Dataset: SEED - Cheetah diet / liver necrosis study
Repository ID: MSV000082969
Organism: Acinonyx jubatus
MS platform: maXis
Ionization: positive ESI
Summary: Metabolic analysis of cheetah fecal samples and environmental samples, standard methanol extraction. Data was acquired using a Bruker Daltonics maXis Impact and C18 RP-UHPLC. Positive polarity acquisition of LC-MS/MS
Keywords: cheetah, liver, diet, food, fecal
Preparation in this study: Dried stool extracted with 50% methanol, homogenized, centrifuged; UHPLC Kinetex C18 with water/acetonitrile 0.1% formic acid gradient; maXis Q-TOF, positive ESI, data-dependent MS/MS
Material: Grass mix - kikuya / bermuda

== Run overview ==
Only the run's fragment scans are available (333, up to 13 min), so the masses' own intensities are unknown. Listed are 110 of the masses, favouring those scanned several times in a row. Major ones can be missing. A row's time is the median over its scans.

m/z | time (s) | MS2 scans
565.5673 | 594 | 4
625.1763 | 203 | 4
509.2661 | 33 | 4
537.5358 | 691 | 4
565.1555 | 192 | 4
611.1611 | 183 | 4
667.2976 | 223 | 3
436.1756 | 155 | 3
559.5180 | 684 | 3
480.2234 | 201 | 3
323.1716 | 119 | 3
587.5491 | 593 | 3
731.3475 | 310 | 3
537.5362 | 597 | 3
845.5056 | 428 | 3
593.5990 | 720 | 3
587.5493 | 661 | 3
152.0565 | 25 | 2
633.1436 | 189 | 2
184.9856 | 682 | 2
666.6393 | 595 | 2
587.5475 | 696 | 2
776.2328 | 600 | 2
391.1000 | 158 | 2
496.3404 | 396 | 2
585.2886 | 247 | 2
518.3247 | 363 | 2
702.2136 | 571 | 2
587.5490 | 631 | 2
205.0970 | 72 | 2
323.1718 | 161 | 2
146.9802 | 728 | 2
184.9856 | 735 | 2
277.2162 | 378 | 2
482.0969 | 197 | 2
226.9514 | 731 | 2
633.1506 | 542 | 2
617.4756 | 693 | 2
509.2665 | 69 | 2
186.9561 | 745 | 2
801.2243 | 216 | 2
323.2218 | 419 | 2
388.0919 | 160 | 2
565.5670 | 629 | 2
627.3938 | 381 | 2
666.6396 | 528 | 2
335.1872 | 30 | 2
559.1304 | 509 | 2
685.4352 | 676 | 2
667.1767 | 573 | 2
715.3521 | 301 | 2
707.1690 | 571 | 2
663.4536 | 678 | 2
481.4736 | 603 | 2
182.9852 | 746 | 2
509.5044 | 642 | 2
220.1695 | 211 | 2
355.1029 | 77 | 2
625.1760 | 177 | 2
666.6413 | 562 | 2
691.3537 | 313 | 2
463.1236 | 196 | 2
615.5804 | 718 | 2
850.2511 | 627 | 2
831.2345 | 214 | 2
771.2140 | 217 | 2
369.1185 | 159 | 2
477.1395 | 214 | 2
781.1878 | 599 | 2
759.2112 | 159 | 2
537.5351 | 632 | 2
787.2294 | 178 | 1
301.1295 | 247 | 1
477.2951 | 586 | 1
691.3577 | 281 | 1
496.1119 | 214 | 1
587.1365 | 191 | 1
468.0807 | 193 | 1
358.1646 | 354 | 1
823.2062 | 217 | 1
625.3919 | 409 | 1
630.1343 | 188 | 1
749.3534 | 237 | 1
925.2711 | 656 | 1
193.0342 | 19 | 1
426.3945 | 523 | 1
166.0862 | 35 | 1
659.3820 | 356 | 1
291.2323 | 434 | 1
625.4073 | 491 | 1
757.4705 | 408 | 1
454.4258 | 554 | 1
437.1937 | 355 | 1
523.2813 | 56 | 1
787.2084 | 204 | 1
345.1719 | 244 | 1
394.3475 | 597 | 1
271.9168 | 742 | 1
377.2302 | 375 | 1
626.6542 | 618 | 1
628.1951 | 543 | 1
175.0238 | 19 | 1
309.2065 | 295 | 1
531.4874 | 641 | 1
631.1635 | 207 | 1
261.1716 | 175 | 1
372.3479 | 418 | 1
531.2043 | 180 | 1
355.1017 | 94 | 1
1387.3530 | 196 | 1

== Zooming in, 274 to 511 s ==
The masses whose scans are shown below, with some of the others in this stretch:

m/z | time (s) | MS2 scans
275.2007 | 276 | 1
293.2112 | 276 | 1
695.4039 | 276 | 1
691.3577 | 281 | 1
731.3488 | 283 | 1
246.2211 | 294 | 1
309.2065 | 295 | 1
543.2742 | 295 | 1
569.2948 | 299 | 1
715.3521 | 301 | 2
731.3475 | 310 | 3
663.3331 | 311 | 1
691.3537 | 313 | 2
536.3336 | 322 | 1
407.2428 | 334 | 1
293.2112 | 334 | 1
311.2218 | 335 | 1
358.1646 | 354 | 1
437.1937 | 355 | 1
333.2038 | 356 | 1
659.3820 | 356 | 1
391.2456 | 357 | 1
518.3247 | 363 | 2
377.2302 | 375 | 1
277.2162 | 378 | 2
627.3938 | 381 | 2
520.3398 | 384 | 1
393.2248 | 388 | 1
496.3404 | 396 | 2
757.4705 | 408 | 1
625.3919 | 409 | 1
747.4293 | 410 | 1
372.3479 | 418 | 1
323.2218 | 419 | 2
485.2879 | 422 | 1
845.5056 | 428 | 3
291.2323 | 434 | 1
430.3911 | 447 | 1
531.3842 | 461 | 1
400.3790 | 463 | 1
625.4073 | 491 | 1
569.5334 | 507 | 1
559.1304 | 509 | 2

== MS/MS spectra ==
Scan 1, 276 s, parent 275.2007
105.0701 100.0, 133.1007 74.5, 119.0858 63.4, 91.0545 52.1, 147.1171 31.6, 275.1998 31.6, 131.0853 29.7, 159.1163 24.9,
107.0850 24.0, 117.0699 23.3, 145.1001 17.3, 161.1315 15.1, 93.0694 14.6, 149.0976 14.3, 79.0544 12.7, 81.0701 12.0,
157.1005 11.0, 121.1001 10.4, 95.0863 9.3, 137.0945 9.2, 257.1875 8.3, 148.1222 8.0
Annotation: Ion formula C18H27O2+; adduct and structure open. Class: Fatty Acyls.
Fragment ions: 275.1998 C18H27O2+ precursor | 161.1315 C12H17+ loss of C6H10O2 | 159.1163 C12H15+ loss of C6H12O2 | 157.1005 C12H13+ loss of C6H14O2 | 147.1171 C11H15+ loss of C7H12O2 | 133.1007 C10H13+ loss of C8H14O2 | 131.0853 C10H11+ loss of C8H16O2 | 119.0858 C9H11+ loss of C9H16O2 | 117.0699 C9H9+ loss of C9H18O2 | 107.0850 C8H11+ loss of C10H16O2 | 105.0701 C8H9+ loss of C10H18O2 | 95.0863 C7H11+ loss of C11H16O2 | 93.0694 C7H9+ loss of C11H18O2 | 91.0545 C7H7+ loss of C11H20O2 | 81.0701 C6H9+ loss of C12H18O2 | 79.0544 C6H7+ loss of C12H20O2

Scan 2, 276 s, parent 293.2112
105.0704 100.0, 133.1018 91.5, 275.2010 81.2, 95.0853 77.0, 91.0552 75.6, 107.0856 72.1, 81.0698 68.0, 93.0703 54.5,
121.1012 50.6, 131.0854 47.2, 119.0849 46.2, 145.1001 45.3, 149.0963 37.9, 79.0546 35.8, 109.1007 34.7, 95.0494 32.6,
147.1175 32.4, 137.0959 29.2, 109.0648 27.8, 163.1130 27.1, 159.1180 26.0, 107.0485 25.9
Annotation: Ion C18H29O3+, likely [M+H]+ of C18H28O3; structure open.
Fragment ions: 275.2010 C18H27O2+ loss of H2O | 149.0963 C10H13O+ loss of C8H16O2 | 147.1175 C11H15+ loss of C7H14O3 | 137.0959 C9H13O+ loss of C9H16O2 | 133.1018 C10H13+ loss of C8H16O3 | 131.0854 C10H11+ loss of C8H18O3 | 121.1012 C9H13+ loss of C9H16O3 | 119.0849 C9H11+ loss of C9H18O3 | 109.1007 C8H13+ loss of C10H16O3 | 109.0648 C7H9O+ loss of C11H20O2 | 107.0856 C8H11+ loss of C10H18O3 | 107.0485 C7H7O+ loss of C11H22O2 | 105.0704 C8H9+ loss of C10H20O3 | 95.0853 C7H11+ loss of C11H18O3 | 95.0494 C6H7O+ loss of C12H22O2 | 93.0703 C7H9+ | 81.0698 C6H9+ | 79.0546 C6H7+
Chance of each structure for C18H28O3 [M+H]+: 10-OPDA, CCC=CCC1C=CC(=O)C1CCCCCCCC(=O)O (10%) | 8-[3-oxo-2-[(E)-pent-2-enyl]cyclopenten-1-yl]octanoic acid, CCC=CCC1=C(CCCCCCCC(=O)O)CCC1=O (10%) | something else (80%)

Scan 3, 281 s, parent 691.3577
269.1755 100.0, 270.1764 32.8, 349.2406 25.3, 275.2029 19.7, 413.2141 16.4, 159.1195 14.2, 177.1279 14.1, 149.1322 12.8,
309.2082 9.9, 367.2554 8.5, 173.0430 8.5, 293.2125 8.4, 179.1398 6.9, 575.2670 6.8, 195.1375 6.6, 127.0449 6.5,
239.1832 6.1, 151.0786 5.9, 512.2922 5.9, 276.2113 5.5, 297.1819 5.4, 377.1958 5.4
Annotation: Small ions: 149.1322 C11H17+. No formula scored well. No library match.

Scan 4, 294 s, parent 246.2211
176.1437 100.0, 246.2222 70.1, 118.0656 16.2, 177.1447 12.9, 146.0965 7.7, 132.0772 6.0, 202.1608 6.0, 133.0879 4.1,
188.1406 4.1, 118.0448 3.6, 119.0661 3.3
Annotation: Ion C17H28N+, likely [M+H]+ of C17H27N; structure open.
Fragment ions: 246.2222 C17H28N+ precursor | 176.1437 C12H18N+ loss of C5H10 | 146.0965 C10H12N+ loss of C7H16 | 118.0656 C8H8N+ loss of C9H20

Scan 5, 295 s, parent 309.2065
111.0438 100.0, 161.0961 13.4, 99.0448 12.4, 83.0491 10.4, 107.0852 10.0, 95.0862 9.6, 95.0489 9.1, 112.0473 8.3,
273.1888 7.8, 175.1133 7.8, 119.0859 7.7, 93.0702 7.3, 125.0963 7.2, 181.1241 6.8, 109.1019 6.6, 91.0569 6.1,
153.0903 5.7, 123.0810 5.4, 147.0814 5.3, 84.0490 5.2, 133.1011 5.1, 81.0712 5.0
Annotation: Ion formula C18H29O4+; adduct and structure open.
Fragment ions: 161.0961 C11H13O+ loss of C7H16O3 | 153.0903 C9H13O2+ loss of C9H16O2 | 147.0814 C10H11O+ loss of C8H18O3 | 133.1011 C10H13+ loss of C8H16O4 | 125.0963 C8H13O+ loss of C10H16O3 | 123.0810 C8H11O+ loss of C10H18O3 | 119.0859 C9H11+ loss of C9H18O4 | 111.0438 C6H7O2+ loss of C12H22O2 | 109.1019 C8H13+ | 107.0852 C8H11+ | 99.0448 C5H7O2+ | 95.0862 C7H11+ | 95.0489 C6H7O+ | 93.0702 C7H9+ | 83.0491 C5H7O+

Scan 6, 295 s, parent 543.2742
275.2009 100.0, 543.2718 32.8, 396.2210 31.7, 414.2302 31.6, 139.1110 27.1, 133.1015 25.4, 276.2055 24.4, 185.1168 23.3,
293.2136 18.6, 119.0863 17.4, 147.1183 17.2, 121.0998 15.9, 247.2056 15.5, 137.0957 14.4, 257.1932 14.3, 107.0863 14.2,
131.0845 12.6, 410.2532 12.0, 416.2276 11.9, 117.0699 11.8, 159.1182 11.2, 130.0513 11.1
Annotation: Ion formula probably C29H44NaO6S+. Another ion of the same compound would help confirm this.
Fragment ions: 543.2718 C29H44NaO6S+ precursor | 293.2136 C15H33O3S+ | 275.2009 C18H27O2+ | 257.1932 C15H29OS+ | 247.2056 C17H27O+ | 185.1168 C10H17O3+ | 139.1110 C9H15O+ | 137.0957 C9H13O+ | 133.1015 C10H13+ | 119.0863 C9H11+ | 117.0699 C9H9+ | 107.0863 C8H11+

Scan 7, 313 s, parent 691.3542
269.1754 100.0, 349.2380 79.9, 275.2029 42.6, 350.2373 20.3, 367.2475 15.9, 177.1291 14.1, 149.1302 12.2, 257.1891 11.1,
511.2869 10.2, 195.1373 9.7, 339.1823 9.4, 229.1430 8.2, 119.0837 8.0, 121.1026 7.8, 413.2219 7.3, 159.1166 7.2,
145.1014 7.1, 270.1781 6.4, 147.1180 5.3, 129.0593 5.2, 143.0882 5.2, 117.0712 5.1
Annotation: Ion C33H55O15+, likely [M+H]+ of C33H54O15; structure open.
Fragment ions: 367.2475 C21H35O5+ | 349.2380 C21H33O4+ | 269.1754 C15H25O4+ | 257.1891 C18H25O+ | 229.1430 C12H21O4+ | 195.1373 C12H19O2+ | 159.1166 C12H15+ | 145.1014 C11H13+
Chance of each structure for C33H54O15 [M+H]+: CCC=CCC1C(=O)C=CC1CCCCCCCC(=O)OCC(O)COC1OC(COC2OC(CO)C(O)C(O)C2O)C(O)C(O)C1O (in silico) (7%) | CCC=CCC1C(=O)C=CC1CCCCCCCC(=O)OC(CO)COC1OC(COC2OC(CO)C(O)C(O)C2O)C(O)C(O)C1O (6%) | something else (87%)

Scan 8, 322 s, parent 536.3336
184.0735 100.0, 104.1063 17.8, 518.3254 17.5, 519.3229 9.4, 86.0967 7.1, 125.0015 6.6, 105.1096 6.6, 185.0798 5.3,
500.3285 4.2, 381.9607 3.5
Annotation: A weak lead: LPC 18:2;O, C26H50NO8P, [M+H]+.
Fragment ions: 518.3254 C26H49NO7P+ loss of H2O | 184.0735 C5H15NO4P+ | 104.1063 C5H14NO+ | 86.0967 C5H12N+

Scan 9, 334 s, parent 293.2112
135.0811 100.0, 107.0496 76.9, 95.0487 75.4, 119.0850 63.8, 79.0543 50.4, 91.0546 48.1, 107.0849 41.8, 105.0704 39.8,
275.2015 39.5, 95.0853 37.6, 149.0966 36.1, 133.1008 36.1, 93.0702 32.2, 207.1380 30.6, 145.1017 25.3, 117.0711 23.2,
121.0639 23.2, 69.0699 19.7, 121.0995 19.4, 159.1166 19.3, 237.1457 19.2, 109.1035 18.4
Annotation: Ion formula C18H29O3+; adduct and structure open.
Fragment ions: 275.2015 C18H27O2+ loss of H2O | 207.1380 C13H19O2+ loss of C5H10O | 159.1166 C12H15+ loss of C6H14O3 | 149.0966 C10H13O+ loss of C8H16O2 | 145.1017 C11H13+ loss of C7H16O3 | 135.0811 C9H11O+ loss of C9H18O2 | 133.1008 C10H13+ loss of C8H16O3 | 121.0639 C8H9O+ loss of C10H20O2 | 119.0850 C9H11+ loss of C9H18O3 | 107.0849 C8H11+ loss of C10H18O3 | 107.0496 C7H7O+ loss of C11H22O2 | 105.0704 C8H9+ loss of C10H20O3 | 95.0853 C7H11+ loss of C11H18O3 | 95.0487 C6H7O+ loss of C12H22O2 | 93.0702 C7H9+ | 91.0546 C7H7+ | 79.0543 C6H7+ | 69.0699 C5H9+

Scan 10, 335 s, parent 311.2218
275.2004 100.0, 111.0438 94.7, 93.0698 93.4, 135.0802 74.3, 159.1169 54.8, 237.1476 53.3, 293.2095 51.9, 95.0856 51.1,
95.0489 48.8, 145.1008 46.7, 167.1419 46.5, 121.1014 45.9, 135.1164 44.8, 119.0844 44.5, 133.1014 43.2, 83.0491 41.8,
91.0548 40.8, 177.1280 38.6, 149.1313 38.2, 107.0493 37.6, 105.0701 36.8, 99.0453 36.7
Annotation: Ion formula C18H31O4+; adduct and structure open.
Fragment ions: 275.2004 C18H27O2+ loss of 2 H2O | 237.1476 C14H21O3+ loss of C4H10O | 177.1280 C12H17O+ loss of C6H14O3 | 159.1169 C12H15+ | 145.1008 C11H13+ | 135.1164 C10H15+ loss of C8H16O4 | 135.0802 C9H11O+ loss of C9H20O3 | 133.1014 C10H13+ loss of C8H18O4 | 121.1014 C9H13+ loss of C9H18O4 | 111.0438 C6H7O2+ | 107.0493 C7H7O+ | 105.0701 C8H9+ | 95.0856 C7H11+ | 95.0489 C6H7O+ | 93.0698 C7H9+ | 91.0548 C7H7+ | 83.0491 C5H7O+

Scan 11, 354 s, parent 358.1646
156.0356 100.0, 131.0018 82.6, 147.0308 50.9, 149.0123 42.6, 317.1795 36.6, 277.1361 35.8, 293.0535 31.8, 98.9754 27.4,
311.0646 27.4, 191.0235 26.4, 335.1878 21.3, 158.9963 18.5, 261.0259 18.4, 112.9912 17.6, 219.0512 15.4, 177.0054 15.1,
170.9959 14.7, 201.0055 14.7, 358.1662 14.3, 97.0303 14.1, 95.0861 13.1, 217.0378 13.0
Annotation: Small ions: 95.0861 C7H11+. No formula scored well. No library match.

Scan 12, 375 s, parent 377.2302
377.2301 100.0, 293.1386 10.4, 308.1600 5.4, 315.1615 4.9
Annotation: Ion formula probably C20H34NaO5+.

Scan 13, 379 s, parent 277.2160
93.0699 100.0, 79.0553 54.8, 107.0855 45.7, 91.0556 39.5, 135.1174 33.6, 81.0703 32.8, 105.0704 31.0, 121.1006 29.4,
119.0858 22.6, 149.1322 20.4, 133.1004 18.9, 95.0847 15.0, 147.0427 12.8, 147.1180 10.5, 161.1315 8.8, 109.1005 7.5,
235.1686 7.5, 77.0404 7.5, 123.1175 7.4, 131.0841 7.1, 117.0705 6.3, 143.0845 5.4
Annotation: Ion formula C18H29O2+; adduct and structure open.
Fragment ions: 235.1686 C15H23O2+ loss of C3H6 | 149.1322 C11H17+ loss of C7H12O2 | 135.1174 C10H15+ loss of C8H14O2 | 133.1004 C10H13+ loss of C8H16O2 | 123.1175 C9H15+ loss of C9H14O2 | 121.1006 C9H13+ loss of C9H16O2 | 119.0858 C9H11+ loss of C9H18O2 | 117.0705 C9H9+ loss of C9H20O2 | 109.1005 C8H13+ loss of C10H16O2 | 107.0855 C8H11+ loss of C10H18O2 | 105.0704 C8H9+ loss of C10H20O2 | 95.0847 C7H11+ loss of C11H18O2 | 93.0699 C7H9+ loss of C11H20O2 | 81.0703 C6H9+ loss of C12H20O2

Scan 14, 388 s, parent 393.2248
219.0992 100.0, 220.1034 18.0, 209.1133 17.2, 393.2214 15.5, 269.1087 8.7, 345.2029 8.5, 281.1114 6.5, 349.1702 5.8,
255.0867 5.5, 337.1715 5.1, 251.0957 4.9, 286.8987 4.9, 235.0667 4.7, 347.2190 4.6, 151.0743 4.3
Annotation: No formula scored well. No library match.

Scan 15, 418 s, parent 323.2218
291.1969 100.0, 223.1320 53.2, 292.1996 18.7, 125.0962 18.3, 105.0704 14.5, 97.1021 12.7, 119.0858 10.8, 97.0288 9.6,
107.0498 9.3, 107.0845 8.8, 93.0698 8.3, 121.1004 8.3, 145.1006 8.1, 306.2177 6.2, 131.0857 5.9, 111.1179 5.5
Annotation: Ion formula C19H31O4+; adduct and structure open.

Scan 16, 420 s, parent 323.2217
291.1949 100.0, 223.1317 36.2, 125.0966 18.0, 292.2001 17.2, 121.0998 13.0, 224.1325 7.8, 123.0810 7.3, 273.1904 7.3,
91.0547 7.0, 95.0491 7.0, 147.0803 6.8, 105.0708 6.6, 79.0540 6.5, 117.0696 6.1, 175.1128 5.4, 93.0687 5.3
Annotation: A weak lead: FA 18:4;O2 methyl ester, C19H30O4, [M+H]+.
Fragment ions: 291.1949 C18H27O3+ loss of CH4O | 147.0803 C10H11O+ loss of C9H20O3 | 125.0966 C8H13O+ loss of C11H18O3 | 123.0810 C8H11O+ | 117.0696 C9H9+ | 105.0708 C8H9+ | 95.0491 C6H7O+ | 91.0547 C7H7+ | 79.0540 C6H7+

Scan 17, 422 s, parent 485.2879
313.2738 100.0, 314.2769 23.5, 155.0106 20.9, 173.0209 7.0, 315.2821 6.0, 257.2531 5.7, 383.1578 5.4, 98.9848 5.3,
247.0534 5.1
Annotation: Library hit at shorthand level: LPG 16:0 | C22H45O9P | [M+H]+. Belongs to lysophosphatidylglycerol.
Fragment ions: 313.2738 C19H37O3+ loss of C3H9O6P | 173.0209 C3H10O6P+ | 155.0106 C3H8O5P+

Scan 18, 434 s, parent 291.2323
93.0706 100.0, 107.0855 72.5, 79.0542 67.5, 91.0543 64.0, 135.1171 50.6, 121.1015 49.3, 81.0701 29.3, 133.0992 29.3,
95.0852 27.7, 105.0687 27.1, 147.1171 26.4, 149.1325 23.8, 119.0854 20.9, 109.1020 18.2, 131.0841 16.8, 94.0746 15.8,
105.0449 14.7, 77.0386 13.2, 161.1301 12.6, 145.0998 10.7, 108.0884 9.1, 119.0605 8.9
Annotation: Ion formula C19H31O2+; adduct and structure open. Class: Fatty Acyls.
Fragment ions: 149.1325 C11H17+ loss of C8H14O2 | 147.1171 C11H15+ loss of C8H16O2 | 135.1171 C10H15+ loss of C9H16O2 | 121.1015 C9H13+ loss of C10H18O2 | 119.0854 C9H11+ loss of C10H20O2 | 109.1020 C8H13+ loss of C11H18O2 | 107.0855 C8H11+ loss of C11H20O2 | 95.0852 C7H11+ loss of C12H20O2 | 93.0706 C7H9+ loss of C12H22O2 | 91.0543 C7H7+ | 81.0701 C6H9+ | 79.0542 C6H7+ | 77.0386 C6H5+

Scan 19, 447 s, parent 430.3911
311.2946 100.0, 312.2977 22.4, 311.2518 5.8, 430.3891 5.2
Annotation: Ion formula probably C25H52NO4+. A better scan would help confirm this.
Fragment ions: 430.3891 C25H52NO4+ precursor | 311.2946 C20H39O2+ loss of C5H13NO2

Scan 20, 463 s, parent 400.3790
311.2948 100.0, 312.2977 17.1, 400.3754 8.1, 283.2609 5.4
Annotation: Ion formula probably C24H50NO3+.
Fragment ions: 400.3754 C24H50NO3+ precursor | 311.2948 C20H39O2+ loss of C4H11NO
Chance of each structure for C24H50NO3 [M]+: 2-hydroxyethyl-dimethyl-(2-octadecanoyloxyethyl)azanium, CCCCCCCCCCCCCCCCCC(=O)OCC[N+](C)(C)CCO (45%) | something else (55%)

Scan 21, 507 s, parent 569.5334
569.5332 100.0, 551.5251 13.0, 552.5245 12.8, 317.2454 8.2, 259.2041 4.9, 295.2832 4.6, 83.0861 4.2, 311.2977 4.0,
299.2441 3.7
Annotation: Reads as inorganic or metal-containing ion. A better scan would help confirm this.

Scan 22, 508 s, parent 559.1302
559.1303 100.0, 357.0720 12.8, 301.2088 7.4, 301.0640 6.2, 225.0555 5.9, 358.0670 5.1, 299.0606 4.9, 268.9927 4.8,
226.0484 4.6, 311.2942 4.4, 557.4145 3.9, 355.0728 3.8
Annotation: Reads as siloxane background ion. A better scan would help confirm this.

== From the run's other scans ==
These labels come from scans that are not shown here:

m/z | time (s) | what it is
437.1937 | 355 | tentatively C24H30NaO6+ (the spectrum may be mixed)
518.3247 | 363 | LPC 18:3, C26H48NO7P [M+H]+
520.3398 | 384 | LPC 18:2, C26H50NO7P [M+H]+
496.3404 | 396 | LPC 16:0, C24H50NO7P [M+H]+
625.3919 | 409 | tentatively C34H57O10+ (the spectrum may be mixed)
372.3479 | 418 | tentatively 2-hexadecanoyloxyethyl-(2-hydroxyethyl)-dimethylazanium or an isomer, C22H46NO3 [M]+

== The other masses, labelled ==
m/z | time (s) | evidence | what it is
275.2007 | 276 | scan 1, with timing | probably [M+H-H2O]+ of the molecule that gives 293.2112 (C18H28O3)
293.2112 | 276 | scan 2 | probably C18H28O3 [M+H]+
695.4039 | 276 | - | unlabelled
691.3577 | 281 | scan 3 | unlabelled
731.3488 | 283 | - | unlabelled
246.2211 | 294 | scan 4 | probably C17H27N [M+H]+
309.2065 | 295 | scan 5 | C18H29O4+
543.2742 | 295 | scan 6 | tentatively C29H44NaO6S+
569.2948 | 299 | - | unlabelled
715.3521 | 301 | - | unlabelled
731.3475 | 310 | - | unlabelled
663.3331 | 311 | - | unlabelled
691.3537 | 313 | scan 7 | probably C33H54O15 [M+H]+
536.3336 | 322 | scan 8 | tentatively LPC 18:2;O, C26H50NO8P [M+H]+
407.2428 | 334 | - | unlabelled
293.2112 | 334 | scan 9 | C18H29O3+
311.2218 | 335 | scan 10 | C18H31O4+
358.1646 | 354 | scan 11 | unlabelled
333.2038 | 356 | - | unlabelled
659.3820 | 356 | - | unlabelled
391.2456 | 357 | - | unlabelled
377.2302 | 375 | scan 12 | tentatively C20H34NaO5+
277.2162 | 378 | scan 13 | C18H29O2+
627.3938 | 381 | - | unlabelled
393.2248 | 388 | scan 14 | unlabelled
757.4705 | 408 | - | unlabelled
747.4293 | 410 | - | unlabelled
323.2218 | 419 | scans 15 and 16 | tentatively FA 18:4;O2 methyl ester, C19H30O4 [M+H]+
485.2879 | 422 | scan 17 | putatively LPG 16:0, C22H45O9P [M+H]+
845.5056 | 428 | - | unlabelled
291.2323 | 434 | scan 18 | C19H31O2+
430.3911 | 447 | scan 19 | tentatively C25H52NO4+
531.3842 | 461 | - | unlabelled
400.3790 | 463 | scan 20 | tentatively C24H50NO3+
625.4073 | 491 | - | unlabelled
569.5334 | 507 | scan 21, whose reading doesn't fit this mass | unlabelled
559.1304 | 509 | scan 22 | probably a siloxane background ion

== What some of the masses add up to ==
- At 276 s, 2 masses probably come from one molecule, C18H28O3: 293.2112 [M+H]+ and 275.2007 [M+H-H2O]+.